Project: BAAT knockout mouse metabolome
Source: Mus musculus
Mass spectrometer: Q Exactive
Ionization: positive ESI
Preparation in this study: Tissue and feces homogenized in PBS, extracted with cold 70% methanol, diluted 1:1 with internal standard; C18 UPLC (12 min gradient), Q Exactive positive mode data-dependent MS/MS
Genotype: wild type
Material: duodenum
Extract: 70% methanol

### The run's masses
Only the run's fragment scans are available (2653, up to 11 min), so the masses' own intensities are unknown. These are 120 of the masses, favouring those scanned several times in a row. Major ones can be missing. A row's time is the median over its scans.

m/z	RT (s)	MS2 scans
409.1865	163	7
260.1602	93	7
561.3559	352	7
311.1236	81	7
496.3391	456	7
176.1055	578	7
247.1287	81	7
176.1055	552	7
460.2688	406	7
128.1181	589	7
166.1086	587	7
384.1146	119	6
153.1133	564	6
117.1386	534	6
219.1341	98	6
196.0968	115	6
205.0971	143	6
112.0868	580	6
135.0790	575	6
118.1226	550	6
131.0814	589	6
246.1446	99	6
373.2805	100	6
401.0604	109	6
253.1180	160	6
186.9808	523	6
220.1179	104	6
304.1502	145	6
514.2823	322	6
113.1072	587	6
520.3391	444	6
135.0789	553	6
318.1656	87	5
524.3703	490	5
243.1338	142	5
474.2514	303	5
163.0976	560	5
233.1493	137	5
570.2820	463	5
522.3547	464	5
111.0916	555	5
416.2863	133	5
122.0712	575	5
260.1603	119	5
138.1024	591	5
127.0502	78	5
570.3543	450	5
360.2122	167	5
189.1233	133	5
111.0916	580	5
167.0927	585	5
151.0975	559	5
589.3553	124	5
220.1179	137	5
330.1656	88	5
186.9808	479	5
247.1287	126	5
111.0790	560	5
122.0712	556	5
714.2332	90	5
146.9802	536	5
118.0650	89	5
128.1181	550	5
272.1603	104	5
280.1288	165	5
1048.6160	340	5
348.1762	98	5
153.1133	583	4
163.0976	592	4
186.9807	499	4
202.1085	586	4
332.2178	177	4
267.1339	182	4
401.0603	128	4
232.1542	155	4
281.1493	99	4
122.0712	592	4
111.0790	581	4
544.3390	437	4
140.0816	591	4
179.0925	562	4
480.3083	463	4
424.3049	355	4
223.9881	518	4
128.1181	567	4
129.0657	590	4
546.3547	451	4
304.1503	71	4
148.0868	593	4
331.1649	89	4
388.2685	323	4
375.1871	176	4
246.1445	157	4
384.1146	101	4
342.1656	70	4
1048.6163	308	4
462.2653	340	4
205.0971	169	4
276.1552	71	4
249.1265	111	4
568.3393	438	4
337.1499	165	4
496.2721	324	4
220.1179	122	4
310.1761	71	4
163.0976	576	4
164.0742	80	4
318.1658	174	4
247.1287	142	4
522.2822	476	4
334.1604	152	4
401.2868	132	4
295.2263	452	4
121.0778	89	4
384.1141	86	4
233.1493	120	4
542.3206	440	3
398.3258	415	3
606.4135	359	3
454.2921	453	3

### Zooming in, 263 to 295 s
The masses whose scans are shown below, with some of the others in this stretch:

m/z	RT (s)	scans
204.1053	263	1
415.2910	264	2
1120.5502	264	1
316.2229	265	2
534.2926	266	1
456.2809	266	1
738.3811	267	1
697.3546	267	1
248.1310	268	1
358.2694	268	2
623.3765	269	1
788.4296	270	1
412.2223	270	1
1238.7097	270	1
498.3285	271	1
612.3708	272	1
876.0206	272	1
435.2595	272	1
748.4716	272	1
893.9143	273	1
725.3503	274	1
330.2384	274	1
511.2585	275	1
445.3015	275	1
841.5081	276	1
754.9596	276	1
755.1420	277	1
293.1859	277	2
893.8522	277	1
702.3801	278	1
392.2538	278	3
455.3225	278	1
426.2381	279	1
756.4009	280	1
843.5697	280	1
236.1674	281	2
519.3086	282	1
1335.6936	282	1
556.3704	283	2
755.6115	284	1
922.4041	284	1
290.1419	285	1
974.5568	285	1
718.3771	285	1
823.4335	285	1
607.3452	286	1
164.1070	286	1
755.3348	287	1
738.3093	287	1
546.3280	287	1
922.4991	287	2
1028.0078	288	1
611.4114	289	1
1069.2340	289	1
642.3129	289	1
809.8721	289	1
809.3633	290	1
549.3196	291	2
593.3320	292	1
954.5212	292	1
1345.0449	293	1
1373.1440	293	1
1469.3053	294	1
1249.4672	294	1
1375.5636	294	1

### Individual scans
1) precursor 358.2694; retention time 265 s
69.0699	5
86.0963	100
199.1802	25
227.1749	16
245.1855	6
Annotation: C18H36N3O4+; most likely C18H35N3O4 as [M+H]+. No structure assigned. Estimated probability 0.99.
Peak assignments:
- 69.0699: C5H9+
- 86.0963: C5H12N+
- 199.1802: C11H23N2O+
- 227.1749: C12H23N2O2+
- 245.1855: C12H25N2O3+
Structure candidates for C18H35N3O4 [M+H]+, most likely first:
- Leu-leu-leu, CC(C)CC(N)C(=O)NC(CC(C)C)C(=O)NC(CC(C)C)C(=O)O, p=15%
- Ile-Ile-Ile, CCC(C)C(N)C(=O)NC(C(=O)NC(C(=O)O)C(C)CC)C(C)CC, p=4%
- not listed, p=81%

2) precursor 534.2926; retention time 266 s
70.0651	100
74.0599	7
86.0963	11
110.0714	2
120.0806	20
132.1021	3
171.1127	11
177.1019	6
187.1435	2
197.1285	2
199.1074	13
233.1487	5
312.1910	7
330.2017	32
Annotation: C26H40N5O7+; most likely C26H39N5O7 as [M+H]+. No structure assigned. Estimated probability 0.93.
Peak assignments:
- 70.0651: C4H8N+
- 74.0599: C3H8NO+
- 86.0963: C5H12N+
- 120.0806: C8H10N+
- 171.1127: C8H15N2O2+
- 177.1019: C10H13N2O+
- 199.1074: C9H15N2O3+
- 233.1487: C10H21N2O4+
- 312.1910: C15H26N3O4+
- 330.2017: C15H28N3O5+

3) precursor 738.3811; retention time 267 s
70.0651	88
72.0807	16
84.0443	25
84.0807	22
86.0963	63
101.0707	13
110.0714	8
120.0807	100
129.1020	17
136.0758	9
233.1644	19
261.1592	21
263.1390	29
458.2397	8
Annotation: C37H52N7O9+; most likely C37H51N7O9 as [M+H]+. No structure assigned. Estimated probability 0.98. Class: Carboxylic acids and derivatives.
Peak assignments:
- 70.0651: C4H8N+
- 72.0807: C4H10N+
- 84.0443: C4H6NO+
- 84.0807: C5H10N+
- 86.0963: C5H12N+
- 101.0707: C4H9N2O+
- 110.0714: C5H8N3+
- 120.0807: C8H10N+
- 129.1020: C6H13N2O+
- 136.0758: C8H10NO+
- 233.1644: C14H21N2O+
- 261.1592: C15H21N2O2+
- 263.1390: C14H19N2O3+
Structure candidates for C37H51N7O9 [M+H]+, most likely first:
- CC(C)CC(NC(=O)C(N)Cc1ccccc1)C(=O)NC(CO)C(=O)NC(CCC(N)=O)C(=O)N1CCCC1C(=O)NC(Cc1ccccc1)C(=O)O (in silico), p=11%
- not listed, p=89%

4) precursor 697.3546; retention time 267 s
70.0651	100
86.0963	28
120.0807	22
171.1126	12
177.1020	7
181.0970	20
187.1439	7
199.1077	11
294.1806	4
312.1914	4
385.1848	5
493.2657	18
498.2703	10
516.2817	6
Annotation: C35H49N6O9+; most likely C35H48N6O9 as [M+H]+. No structure assigned. Estimated probability 0.93. Class: Carboxylic acids and derivatives.
Peak assignments:
- 70.0651: C4H8N+
- 86.0963: C5H12N+
- 120.0807: C8H10N+
- 171.1126: C8H15N2O2+
- 177.1020: C10H13N2O+
- 181.0970: C9H13N2O2+
- 187.1439: C9H19N2O2+
- 199.1077: C9H15N2O3+
- 294.1806: C15H24N3O3+
- 312.1914: C15H26N3O4+
- 385.1848: C19H29O8+
- 493.2657: C24H37N4O7+
- 516.2817: C26H38N5O6+
Structure candidates for C35H48N6O9 [M+H]+, most likely first:
- CCC(C)C(NC(=O)C(NC(=O)C1CCCN1C(=O)C(Cc1ccccc1)NC(=O)CN)C(C)O)C(=O)NC(Cc1ccc(O)cc1)C(=O)O (in silico), p=19%
- not listed, p=81%

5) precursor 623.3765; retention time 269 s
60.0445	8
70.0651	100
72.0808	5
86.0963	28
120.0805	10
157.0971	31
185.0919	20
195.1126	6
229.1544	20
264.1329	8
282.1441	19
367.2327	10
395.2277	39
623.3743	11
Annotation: Best ion formula, uncertain: C30H51N6O8+. This ion alone may not settle the call. Estimated probability 0.67.
Peak assignments:
- 60.0445: C2H6NO+
- 70.0651: C4H8N+
- 72.0808: C4H10N+
- 86.0963: C5H12N+
- 120.0805: C8H10N+
- 157.0971: C7H13N2O2+
- 185.0919: C8H13N2O3+
- 195.1126: C10H15N2O2+
- 229.1544: C11H21N2O3+
- 282.1441: C13H20N3O4+
- 395.2277: C19H31N4O5+
- 623.3743: C30H51N6O8+ precursor

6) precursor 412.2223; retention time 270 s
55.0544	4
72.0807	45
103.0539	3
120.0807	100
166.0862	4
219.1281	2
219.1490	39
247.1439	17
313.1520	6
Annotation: C23H30N3O4+; most likely C23H29N3O4 as [M+H]+. No structure assigned. Estimated probability 1.00.
Peak assignments:
- 55.0544: C4H7+
- 72.0807: C4H10N+
- 120.0807: C8H10N+
- 166.0862: C9H12NO2+
- 219.1490: C13H19N2O+
- 247.1439: C14H19N2O2+

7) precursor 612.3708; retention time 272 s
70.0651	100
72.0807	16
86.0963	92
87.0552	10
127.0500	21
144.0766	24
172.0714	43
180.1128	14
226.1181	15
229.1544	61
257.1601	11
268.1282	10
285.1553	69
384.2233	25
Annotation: C28H50N7O8+; most likely C28H49N7O8 as [M+H]+. No structure assigned. Estimated probability 0.99.
Peak assignments:
- 70.0651: C4H8N+
- 72.0807: C4H10N+
- 86.0963: C5H12N+
- 87.0552: C3H7N2O+
- 127.0500: C5H7N2O2+
- 144.0766: C5H10N3O2+
- 172.0714: C6H10N3O3+
- 180.1128: C9H14N3O+
- 226.1181: C10H16N3O3+
- 229.1544: C11H21N2O3+
- 257.1601: C11H21N4O3+
- 268.1282: C12H18N3O4+
- 285.1553: C12H21N4O4+
- 384.2233: C17H30N5O5+

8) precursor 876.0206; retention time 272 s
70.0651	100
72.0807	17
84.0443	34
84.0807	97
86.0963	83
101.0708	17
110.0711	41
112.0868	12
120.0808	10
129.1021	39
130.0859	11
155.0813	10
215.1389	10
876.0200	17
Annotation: Low-mass fragments fit 155.0813 C7H11N2O2+, 130.0859 C6H12NO2+, 129.1021 C6H13N2O+, 120.0808 C8H10N+, 112.0868 C5H10N3+, 110.0711 C5H8N3+, 101.0708 C4H9N2O+, 86.0963 C5H12N+, 84.0807 C5H10N+, 84.0443 C4H6NO+, 72.0807 C4H10N+, 70.0651 C4H8N+. Commonly read as 110.0711 (histidine immonium), 86.0963 (leucine or isoleucine immonium), 84.0807 (lysine or pipecolate immonium), though other structures fit. No confident formula. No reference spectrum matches.

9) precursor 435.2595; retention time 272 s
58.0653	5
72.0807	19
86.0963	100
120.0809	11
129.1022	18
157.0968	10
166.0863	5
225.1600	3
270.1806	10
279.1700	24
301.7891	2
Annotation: C22H35N4O5+; most likely C22H34N4O5 as [M+H]+. No structure assigned. Estimated probability 1.00. Class: Polypeptides.
Peak assignments:
- 58.0653: C3H8N+
- 72.0807: C4H10N+
- 86.0963: C5H12N+
- 120.0809: C8H10N+
- 129.1022: C6H13N2O+
- 157.0968: C7H13N2O2+
- 166.0863: C9H12NO2+
- 270.1806: C13H24N3O3+
- 279.1700: C15H23N2O3+
Structure candidates for C22H34N4O5 [M+H]+, most likely first:
- CC(C)CC(NC(=O)CNC(=O)C(N)C(C)C)C(=O)NC(Cc1ccccc1)C(=O)O (in silico), p=14%
- not listed, p=86%

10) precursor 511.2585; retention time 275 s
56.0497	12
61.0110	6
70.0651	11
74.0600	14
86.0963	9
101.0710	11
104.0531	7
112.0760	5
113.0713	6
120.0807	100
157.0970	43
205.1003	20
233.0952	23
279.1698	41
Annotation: C24H39N4O6S+; most likely C24H38N4O6S as [M+H]+. No structure assigned. Estimated probability 1.00.
Peak assignments:
- 56.0497: C3H6N+
- 61.0110: C2H5S+
- 70.0651: C4H8N+
- 74.0600: C3H8NO+
- 86.0963: C5H12N+
- 101.0710: C4H9N2O+
- 104.0531: C4H10NS+
- 112.0760: C6H10NO+
- 113.0713: C5H9N2O+
- 120.0807: C8H10N+
- 157.0970: C7H13N2O2+
- 279.1698: C15H23N2O3+

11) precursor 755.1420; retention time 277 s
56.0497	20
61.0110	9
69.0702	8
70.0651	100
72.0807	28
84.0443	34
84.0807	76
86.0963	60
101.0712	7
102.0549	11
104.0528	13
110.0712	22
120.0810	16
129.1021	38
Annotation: Low-mass fragments fit 129.1021 C6H13N2O+, 120.0810 C8H10N+, 110.0712 C5H8N3+, 102.0549 C4H8NO2+, 101.0712 C4H9N2O+, 86.0963 C5H12N+, 84.0807 C5H10N+, 84.0443 C4H6NO+, 72.0807 C4H10N+, 70.0651 C4H8N+, 69.0702 C5H9+, 56.0497 C3H6N+. Commonly read as 120.0810 (phenylalanine immonium), 110.0712 (histidine immonium), 86.0963 (leucine or isoleucine immonium), though other structures fit. No confident formula. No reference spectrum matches.

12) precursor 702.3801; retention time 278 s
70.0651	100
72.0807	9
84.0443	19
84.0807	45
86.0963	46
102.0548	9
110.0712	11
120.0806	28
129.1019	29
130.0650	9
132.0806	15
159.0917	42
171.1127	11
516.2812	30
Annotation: C43H49FN5O3+ fits the precursor's mass; [M+H]+ of C43H48FN5O3. Structure not assigned.
Peak assignments:
- 70.0651: C4H8N+
- 72.0807: C4H10N+
- 84.0443: C4H6NO+
- 84.0807: C5H10N+
- 86.0963: C5H12N+
- 102.0548: C4H8NO2+
- 110.0712: C5H8N3+
- 120.0806: C8H10N+
- 129.1019: C6H13N2O+
- 130.0650: C9H8N+
- 132.0806: C9H10N+
- 159.0917: C10H11N2+
- 171.1127: C8H15N2O2+
- 516.2812: C35H35FN3+

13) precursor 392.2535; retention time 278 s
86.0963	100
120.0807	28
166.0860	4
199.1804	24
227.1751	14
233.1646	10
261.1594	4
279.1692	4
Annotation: C21H34N3O4+; most likely C21H33N3O4 as [M+H]+. No structure assigned. Estimated probability 0.99. Class: Polypeptides.
Peak assignments:
- 86.0963: C5H12N+
- 120.0807: C8H10N+
- 199.1804: C11H23N2O+
- 227.1751: C12H23N2O2+
- 233.1646: C14H21N2O+
- 261.1594: C15H21N2O2+
- 279.1692: C15H23N2O3+
Structure candidates for C21H33N3O4 [M+H]+, most likely first:
- Leu-Leu-Phe, CC(C)CC(N)C(=O)NC(CC(C)C)C(=O)NC(Cc1ccccc1)C(=O)O, p=14%
- Ile-Leu-Phe, CCC(C)C(N)C(=O)NC(CC(C)C)C(=O)NC(Cc1ccccc1)C(=O)O, p=5%
- Ile-Ile-Phe, CCC(C)C(N)C(=O)NC(C(=O)NC(Cc1ccccc1)C(=O)O)C(C)CC, p=4%
- Leu-Ile-Phe, CCC(C)C(NC(=O)C(N)CC(C)C)C(=O)NC(Cc1ccccc1)C(=O)O, p=3%
- not listed, p=74%

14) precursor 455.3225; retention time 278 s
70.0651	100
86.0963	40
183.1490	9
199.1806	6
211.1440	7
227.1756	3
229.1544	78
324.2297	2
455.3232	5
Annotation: Composition C23H43N4O5+; not identified further. Estimated probability 1.00. Class: Polypeptides.
Peak assignments:
- 70.0651: C4H8N+
- 86.0963: C5H12N+
- 183.1490: C10H19N2O+
- 199.1806: C11H23N2O+
- 211.1440: C11H19N2O2+
- 229.1544: C11H21N2O3+
- 455.3232: C23H43N4O5+ precursor

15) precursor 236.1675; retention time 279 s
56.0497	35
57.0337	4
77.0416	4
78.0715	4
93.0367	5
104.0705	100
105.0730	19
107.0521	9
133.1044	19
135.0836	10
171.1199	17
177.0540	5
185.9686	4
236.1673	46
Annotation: Candidate ion formulas, none certain: C11H26NO2S+, score 0.84. Top candidate: [M+H]+ of C11H25NO2S. Under C11H26NO2S+: fragment formulas: 171.1199 C10H19S+, 135.0836 C6H15OS+, 133.1044 C7H17S+, 107.0521 C4H11OS+, 104.0705 C4H10NO2+, 93.0367 C3H9OS+, 56.0497 C3H6N+. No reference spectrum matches.

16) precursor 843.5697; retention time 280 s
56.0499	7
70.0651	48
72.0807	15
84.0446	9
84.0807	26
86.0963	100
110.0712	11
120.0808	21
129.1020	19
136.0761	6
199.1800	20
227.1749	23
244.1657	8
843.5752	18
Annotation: C44H75N8O8+; most likely C44H74N8O8 as [M+H]+. No structure assigned. Estimated probability 0.91.
Peak assignments:
- 56.0499: C3H6N+
- 70.0651: C4H8N+
- 72.0807: C4H10N+
- 84.0446: C4H6NO+
- 84.0807: C5H10N+
- 86.0963: C5H12N+
- 110.0712: C5H8N3+
- 120.0808: C8H10N+
- 129.1020: C6H13N2O+
- 136.0761: C8H10NO+
- 199.1800: C11H23N2O+
- 227.1749: C12H23N2O2+
- 244.1657: C11H22N3O3+
- 843.5752: C44H75N8O8+ precursor

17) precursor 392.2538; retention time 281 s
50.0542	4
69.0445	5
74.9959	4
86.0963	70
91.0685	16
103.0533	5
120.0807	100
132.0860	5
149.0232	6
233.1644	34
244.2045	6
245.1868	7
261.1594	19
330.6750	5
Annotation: [M+H]+ of C21H33N3O4; a weak lead is Phe-Leu-Ile, CCC(C)C(NC(=O)C(CC(C)C)NC(=O)C(N)Cc1ccccc1)C(=O)O or something close to it. Estimated probability 0.52. Class: Polypeptides.
Peak assignments:
- 69.0445: C3H5N2+
- 86.0963: C5H12N+
- 103.0533: C8H7+
- 120.0807: C8H10N+
- 149.0232: C8H5O3+
- 233.1644: C14H21N2O+
- 261.1594: C15H21N2O2+

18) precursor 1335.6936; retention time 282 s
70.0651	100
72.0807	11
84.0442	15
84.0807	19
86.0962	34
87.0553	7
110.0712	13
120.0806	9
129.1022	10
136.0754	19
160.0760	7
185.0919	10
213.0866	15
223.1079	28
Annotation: Low-mass fragments fit 136.0754 C8H10NO+, 129.1022 C6H13N2O+, 120.0806 C8H10N+, 110.0712 C5H8N3+, 87.0553 C3H7N2O+, 86.0962 C5H12N+, 84.0807 C5H10N+, 84.0442 C4H6NO+, 72.0807 C4H10N+, 70.0651 C4H8N+. Commonly read as 136.0754 (tyrosine immonium), 86.0962 (leucine or isoleucine immonium), 84.0807 (lysine or pipecolate immonium), though other structures fit. No confident formula. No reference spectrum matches.

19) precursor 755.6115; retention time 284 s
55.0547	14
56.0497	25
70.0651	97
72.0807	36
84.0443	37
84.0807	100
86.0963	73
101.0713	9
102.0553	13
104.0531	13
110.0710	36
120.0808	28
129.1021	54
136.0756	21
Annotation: Low-mass fragments fit 136.0756 C8H10NO+, 129.1021 C6H13N2O+, 120.0808 C8H10N+, 110.0710 C5H8N3+, 102.0553 C4H8NO2+, 101.0713 C4H9N2O+, 86.0963 C5H12N+, 84.0807 C5H10N+, 84.0443 C4H6NO+, 72.0807 C4H10N+, 70.0651 C4H8N+, 56.0497 C3H6N+, 55.0547 C4H7+. Commonly read as 136.0756 (tyrosine immonium), 120.0808 (phenylalanine immonium), 110.0710 (histidine immonium), though other structures fit. No confident formula. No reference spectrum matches.

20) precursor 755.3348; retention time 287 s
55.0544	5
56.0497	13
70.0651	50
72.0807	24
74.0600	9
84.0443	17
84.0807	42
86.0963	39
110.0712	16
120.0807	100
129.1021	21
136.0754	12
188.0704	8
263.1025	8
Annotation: Composition C35H47N8O11+; not identified further. This ion alone may not settle the call. Estimated probability 0.90.
Peak assignments:
- 55.0544: C4H7+
- 56.0497: C3H6N+
- 70.0651: C4H8N+
- 72.0807: C4H10N+
- 74.0600: C3H8NO+
- 84.0443: C4H6NO+
- 84.0807: C5H10N+
- 86.0963: C5H12N+
- 110.0712: C5H8N3+
- 120.0807: C8H10N+
- 129.1021: C6H13N2O+
- 136.0754: C8H10NO+
- 188.0704: C11H10NO2+
- 263.1025: C13H15N2O4+

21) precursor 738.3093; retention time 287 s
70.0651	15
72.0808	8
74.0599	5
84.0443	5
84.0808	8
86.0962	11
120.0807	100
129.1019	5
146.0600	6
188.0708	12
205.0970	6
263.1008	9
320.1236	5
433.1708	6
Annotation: C35H44N7O11+; most likely C35H43N7O11 as [M+H]+. No structure assigned. Estimated probability 0.91. Class: Polypeptides.
Peak assignments:
- 70.0651: C4H8N+
- 72.0808: C4H10N+
- 74.0599: C3H8NO+
- 84.0443: C4H6NO+
- 84.0808: C5H10N+
- 86.0962: C5H12N+
- 120.0807: C8H10N+
- 129.1019: C6H13N2O+
- 146.0600: C9H8NO+
- 188.0708: C11H10NO2+
- 205.0970: C11H13N2O2+
- 320.1236: C15H18N3O5+

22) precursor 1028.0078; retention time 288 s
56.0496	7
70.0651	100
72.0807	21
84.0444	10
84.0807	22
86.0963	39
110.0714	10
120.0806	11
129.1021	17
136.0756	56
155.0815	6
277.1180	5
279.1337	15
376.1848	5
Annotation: Low-mass fragments fit 155.0815 C7H11N2O2+, 136.0756 C8H10NO+, 129.1021 C6H13N2O+, 120.0806 C8H10N+, 110.0714 C5H8N3+, 86.0963 C5H12N+, 84.0807 C5H10N+, 84.0444 C4H6NO+, 72.0807 C4H10N+, 70.0651 C4H8N+, 56.0496 C3H6N+. Commonly read as 136.0756 (tyrosine immonium), 86.0963 (leucine or isoleucine immonium), 84.0807 (lysine or pipecolate immonium), though other structures fit. No confident formula. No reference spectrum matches.

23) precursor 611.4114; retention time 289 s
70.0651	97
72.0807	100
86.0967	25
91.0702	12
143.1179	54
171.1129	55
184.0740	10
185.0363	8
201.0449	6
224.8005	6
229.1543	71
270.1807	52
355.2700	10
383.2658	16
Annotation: C30H55N6O7+; most likely C30H54N6O7 as [M+H]+. No structure assigned. Estimated probability 0.99.
Peak assignments:
- 70.0651: C4H8N+
- 72.0807: C4H10N+
- 86.0967: C5H12N+
- 143.1179: C7H15N2O+
- 171.1129: C8H15N2O2+
- 229.1543: C11H21N2O3+
- 270.1807: C13H24N3O3+
- 355.2700: C18H35N4O3+
- 383.2658: C19H35N4O4+

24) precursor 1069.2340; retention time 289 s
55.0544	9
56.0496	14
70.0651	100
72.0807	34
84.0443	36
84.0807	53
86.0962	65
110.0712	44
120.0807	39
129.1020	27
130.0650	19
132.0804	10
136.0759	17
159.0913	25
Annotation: Low-mass fragments fit 159.0913 C10H11N2+, 136.0759 C8H10NO+, 132.0804 C9H10N+, 130.0650 C9H8N+, 129.1020 C6H13N2O+, 120.0807 C8H10N+, 110.0712 C5H8N3+, 86.0962 C5H12N+, 84.0807 C5H10N+, 84.0443 C4H6NO+, 72.0807 C4H10N+, 70.0651 C4H8N+, 56.0496 C3H6N+, 55.0544 C4H7+. Commonly read as 159.0913 (tryptophan immonium), 136.0759 (tyrosine immonium), 130.0650 (indole methylene), though other structures fit. No confident formula. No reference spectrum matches.

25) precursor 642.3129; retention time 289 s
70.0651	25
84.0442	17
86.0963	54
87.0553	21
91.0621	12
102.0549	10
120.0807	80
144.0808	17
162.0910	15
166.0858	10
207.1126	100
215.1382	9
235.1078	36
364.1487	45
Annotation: C32H44N5O9+; most likely C32H43N5O9 as [M+H]+. No structure assigned. Estimated probability 0.98.
Peak assignments:
- 70.0651: C4H8N+
- 84.0442: C4H6NO+
- 86.0963: C5H12N+
- 87.0553: C3H7N2O+
- 102.0549: C4H8NO2+
- 120.0807: C8H10N+
- 144.0808: C10H10N+
- 162.0910: C10H12NO+
- 166.0858: C9H12NO2+
- 207.1126: C11H15N2O2+
- 215.1382: C10H19N2O3+
- 235.1078: C12H15N2O3+
- 364.1487: C17H22N3O6+

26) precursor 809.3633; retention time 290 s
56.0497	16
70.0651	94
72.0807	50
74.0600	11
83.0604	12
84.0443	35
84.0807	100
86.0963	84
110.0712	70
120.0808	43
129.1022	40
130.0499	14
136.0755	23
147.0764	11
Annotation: Low-mass fragments fit 147.0764 C5H11N2O3+, 136.0755 C8H10NO+, 130.0499 C5H8NO3+, 129.1022 C6H13N2O+, 120.0808 C8H10N+, 110.0712 C5H8N3+, 86.0963 C5H12N+, 84.0807 C5H10N+, 84.0443 C4H6NO+, 83.0604 C4H7N2+, 74.0600 C3H8NO+, 72.0807 C4H10N+, 70.0651 C4H8N+, 56.0497 C3H6N+. Commonly read as 136.0755 (tyrosine immonium), 120.0808 (phenylalanine immonium), 110.0712 (histidine immonium), though other structures fit. No confident formula. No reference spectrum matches.

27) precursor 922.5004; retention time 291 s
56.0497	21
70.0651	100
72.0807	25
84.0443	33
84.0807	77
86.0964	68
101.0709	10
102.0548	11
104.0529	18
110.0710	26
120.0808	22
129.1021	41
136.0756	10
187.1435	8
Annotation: Low-mass fragments fit 136.0756 C8H10NO+, 129.1021 C6H13N2O+, 120.0808 C8H10N+, 110.0710 C5H8N3+, 102.0548 C4H8NO2+, 101.0709 C4H9N2O+, 86.0964 C5H12N+, 84.0807 C5H10N+, 84.0443 C4H6NO+, 72.0807 C4H10N+, 70.0651 C4H8N+, 56.0497 C3H6N+. Commonly read as 120.0808 (phenylalanine immonium), 110.0710 (histidine immonium), 86.0964 (leucine or isoleucine immonium), though other structures fit. No confident formula. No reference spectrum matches.

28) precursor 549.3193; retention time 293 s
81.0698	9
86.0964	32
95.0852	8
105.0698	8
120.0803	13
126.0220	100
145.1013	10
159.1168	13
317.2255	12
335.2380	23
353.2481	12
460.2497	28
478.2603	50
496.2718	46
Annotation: C26H49N2O8S+; most likely C26H45NO8S as [M+NH4]+. No structure assigned. This scan alone may not settle the call. Estimated probability 0.79.
Peak assignments:
- 81.0698: C6H9+
- 86.0964: C5H12N+
- 95.0852: C7H11+
- 105.0698: C8H9+
- 120.0803: C8H10N+
- 126.0220: C2H8NO3S+
- 145.1013: C11H13+
- 159.1168: C12H15+
- 317.2255: C16H33N2O2S+
- 353.2481: C24H33O2+
- 460.2497: C26H38NO4S+
- 478.2603: C26H40NO5S+
- 496.2718: C26H42NO6S+

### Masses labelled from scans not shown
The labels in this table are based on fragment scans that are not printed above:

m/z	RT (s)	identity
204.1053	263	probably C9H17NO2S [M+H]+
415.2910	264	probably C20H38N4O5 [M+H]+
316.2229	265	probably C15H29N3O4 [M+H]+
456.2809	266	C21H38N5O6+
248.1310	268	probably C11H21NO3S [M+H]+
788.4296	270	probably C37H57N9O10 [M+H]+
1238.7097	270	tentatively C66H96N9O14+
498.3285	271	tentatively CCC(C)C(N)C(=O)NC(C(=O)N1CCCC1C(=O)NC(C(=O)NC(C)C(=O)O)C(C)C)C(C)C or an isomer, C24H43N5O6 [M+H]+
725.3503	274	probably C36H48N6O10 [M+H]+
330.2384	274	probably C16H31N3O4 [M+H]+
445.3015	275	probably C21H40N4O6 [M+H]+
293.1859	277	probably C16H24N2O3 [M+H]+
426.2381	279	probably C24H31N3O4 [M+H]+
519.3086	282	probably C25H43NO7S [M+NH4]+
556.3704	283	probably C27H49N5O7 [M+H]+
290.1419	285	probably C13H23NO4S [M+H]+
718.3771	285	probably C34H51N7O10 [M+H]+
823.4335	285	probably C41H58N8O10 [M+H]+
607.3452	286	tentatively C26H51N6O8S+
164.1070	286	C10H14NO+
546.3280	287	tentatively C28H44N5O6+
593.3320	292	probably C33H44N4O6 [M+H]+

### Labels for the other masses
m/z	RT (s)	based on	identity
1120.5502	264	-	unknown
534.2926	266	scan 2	probably C26H39N5O7 [M+H]+
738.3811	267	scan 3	probably C37H51N7O9 [M+H]+
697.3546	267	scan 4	probably C35H48N6O9 [M+H]+
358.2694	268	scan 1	probably C18H35N3O4 [M+H]+
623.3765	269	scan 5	tentatively C30H51N6O8+
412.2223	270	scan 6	probably C23H29N3O4 [M+H]+
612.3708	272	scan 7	probably C28H49N7O8 [M+H]+
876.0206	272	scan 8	unknown
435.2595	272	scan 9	probably C22H34N4O5 [M+H]+
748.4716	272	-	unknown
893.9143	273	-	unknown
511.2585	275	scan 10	probably C24H38N4O6S [M+H]+
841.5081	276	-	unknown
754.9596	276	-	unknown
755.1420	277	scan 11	unknown
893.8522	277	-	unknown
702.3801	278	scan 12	probably C43H48FN5O3 [M+H]+
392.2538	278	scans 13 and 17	tentatively Phe-Leu-Ile or an isomer, C21H33N3O4 [M+H]+
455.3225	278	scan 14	C23H43N4O5+
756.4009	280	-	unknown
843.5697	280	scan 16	probably C44H74N8O8 [M+H]+
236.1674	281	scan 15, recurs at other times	unknown (perhaps background, or a peak's tail)
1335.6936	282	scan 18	unknown
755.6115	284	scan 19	unknown
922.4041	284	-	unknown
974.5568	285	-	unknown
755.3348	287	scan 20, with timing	probably [M+NH4]+ of the molecule that gives 738.3093 (C35H43N7O11)
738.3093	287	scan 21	probably C35H43N7O11 [M+H]+
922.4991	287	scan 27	unknown
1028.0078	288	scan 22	unknown
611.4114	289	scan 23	probably C30H54N6O7 [M+H]+
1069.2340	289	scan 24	unknown
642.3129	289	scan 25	probably C32H43N5O9 [M+H]+
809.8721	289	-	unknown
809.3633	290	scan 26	unknown
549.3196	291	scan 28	probably C26H45NO8S [M+NH4]+
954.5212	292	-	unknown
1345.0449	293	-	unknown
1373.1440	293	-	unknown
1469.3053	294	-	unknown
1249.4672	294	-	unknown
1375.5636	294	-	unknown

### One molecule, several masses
- At 287 s, 2 masses probably come from one molecule, C35H43N7O11: 738.3093 [M+H]+ and 755.3348 [M+NH4]+.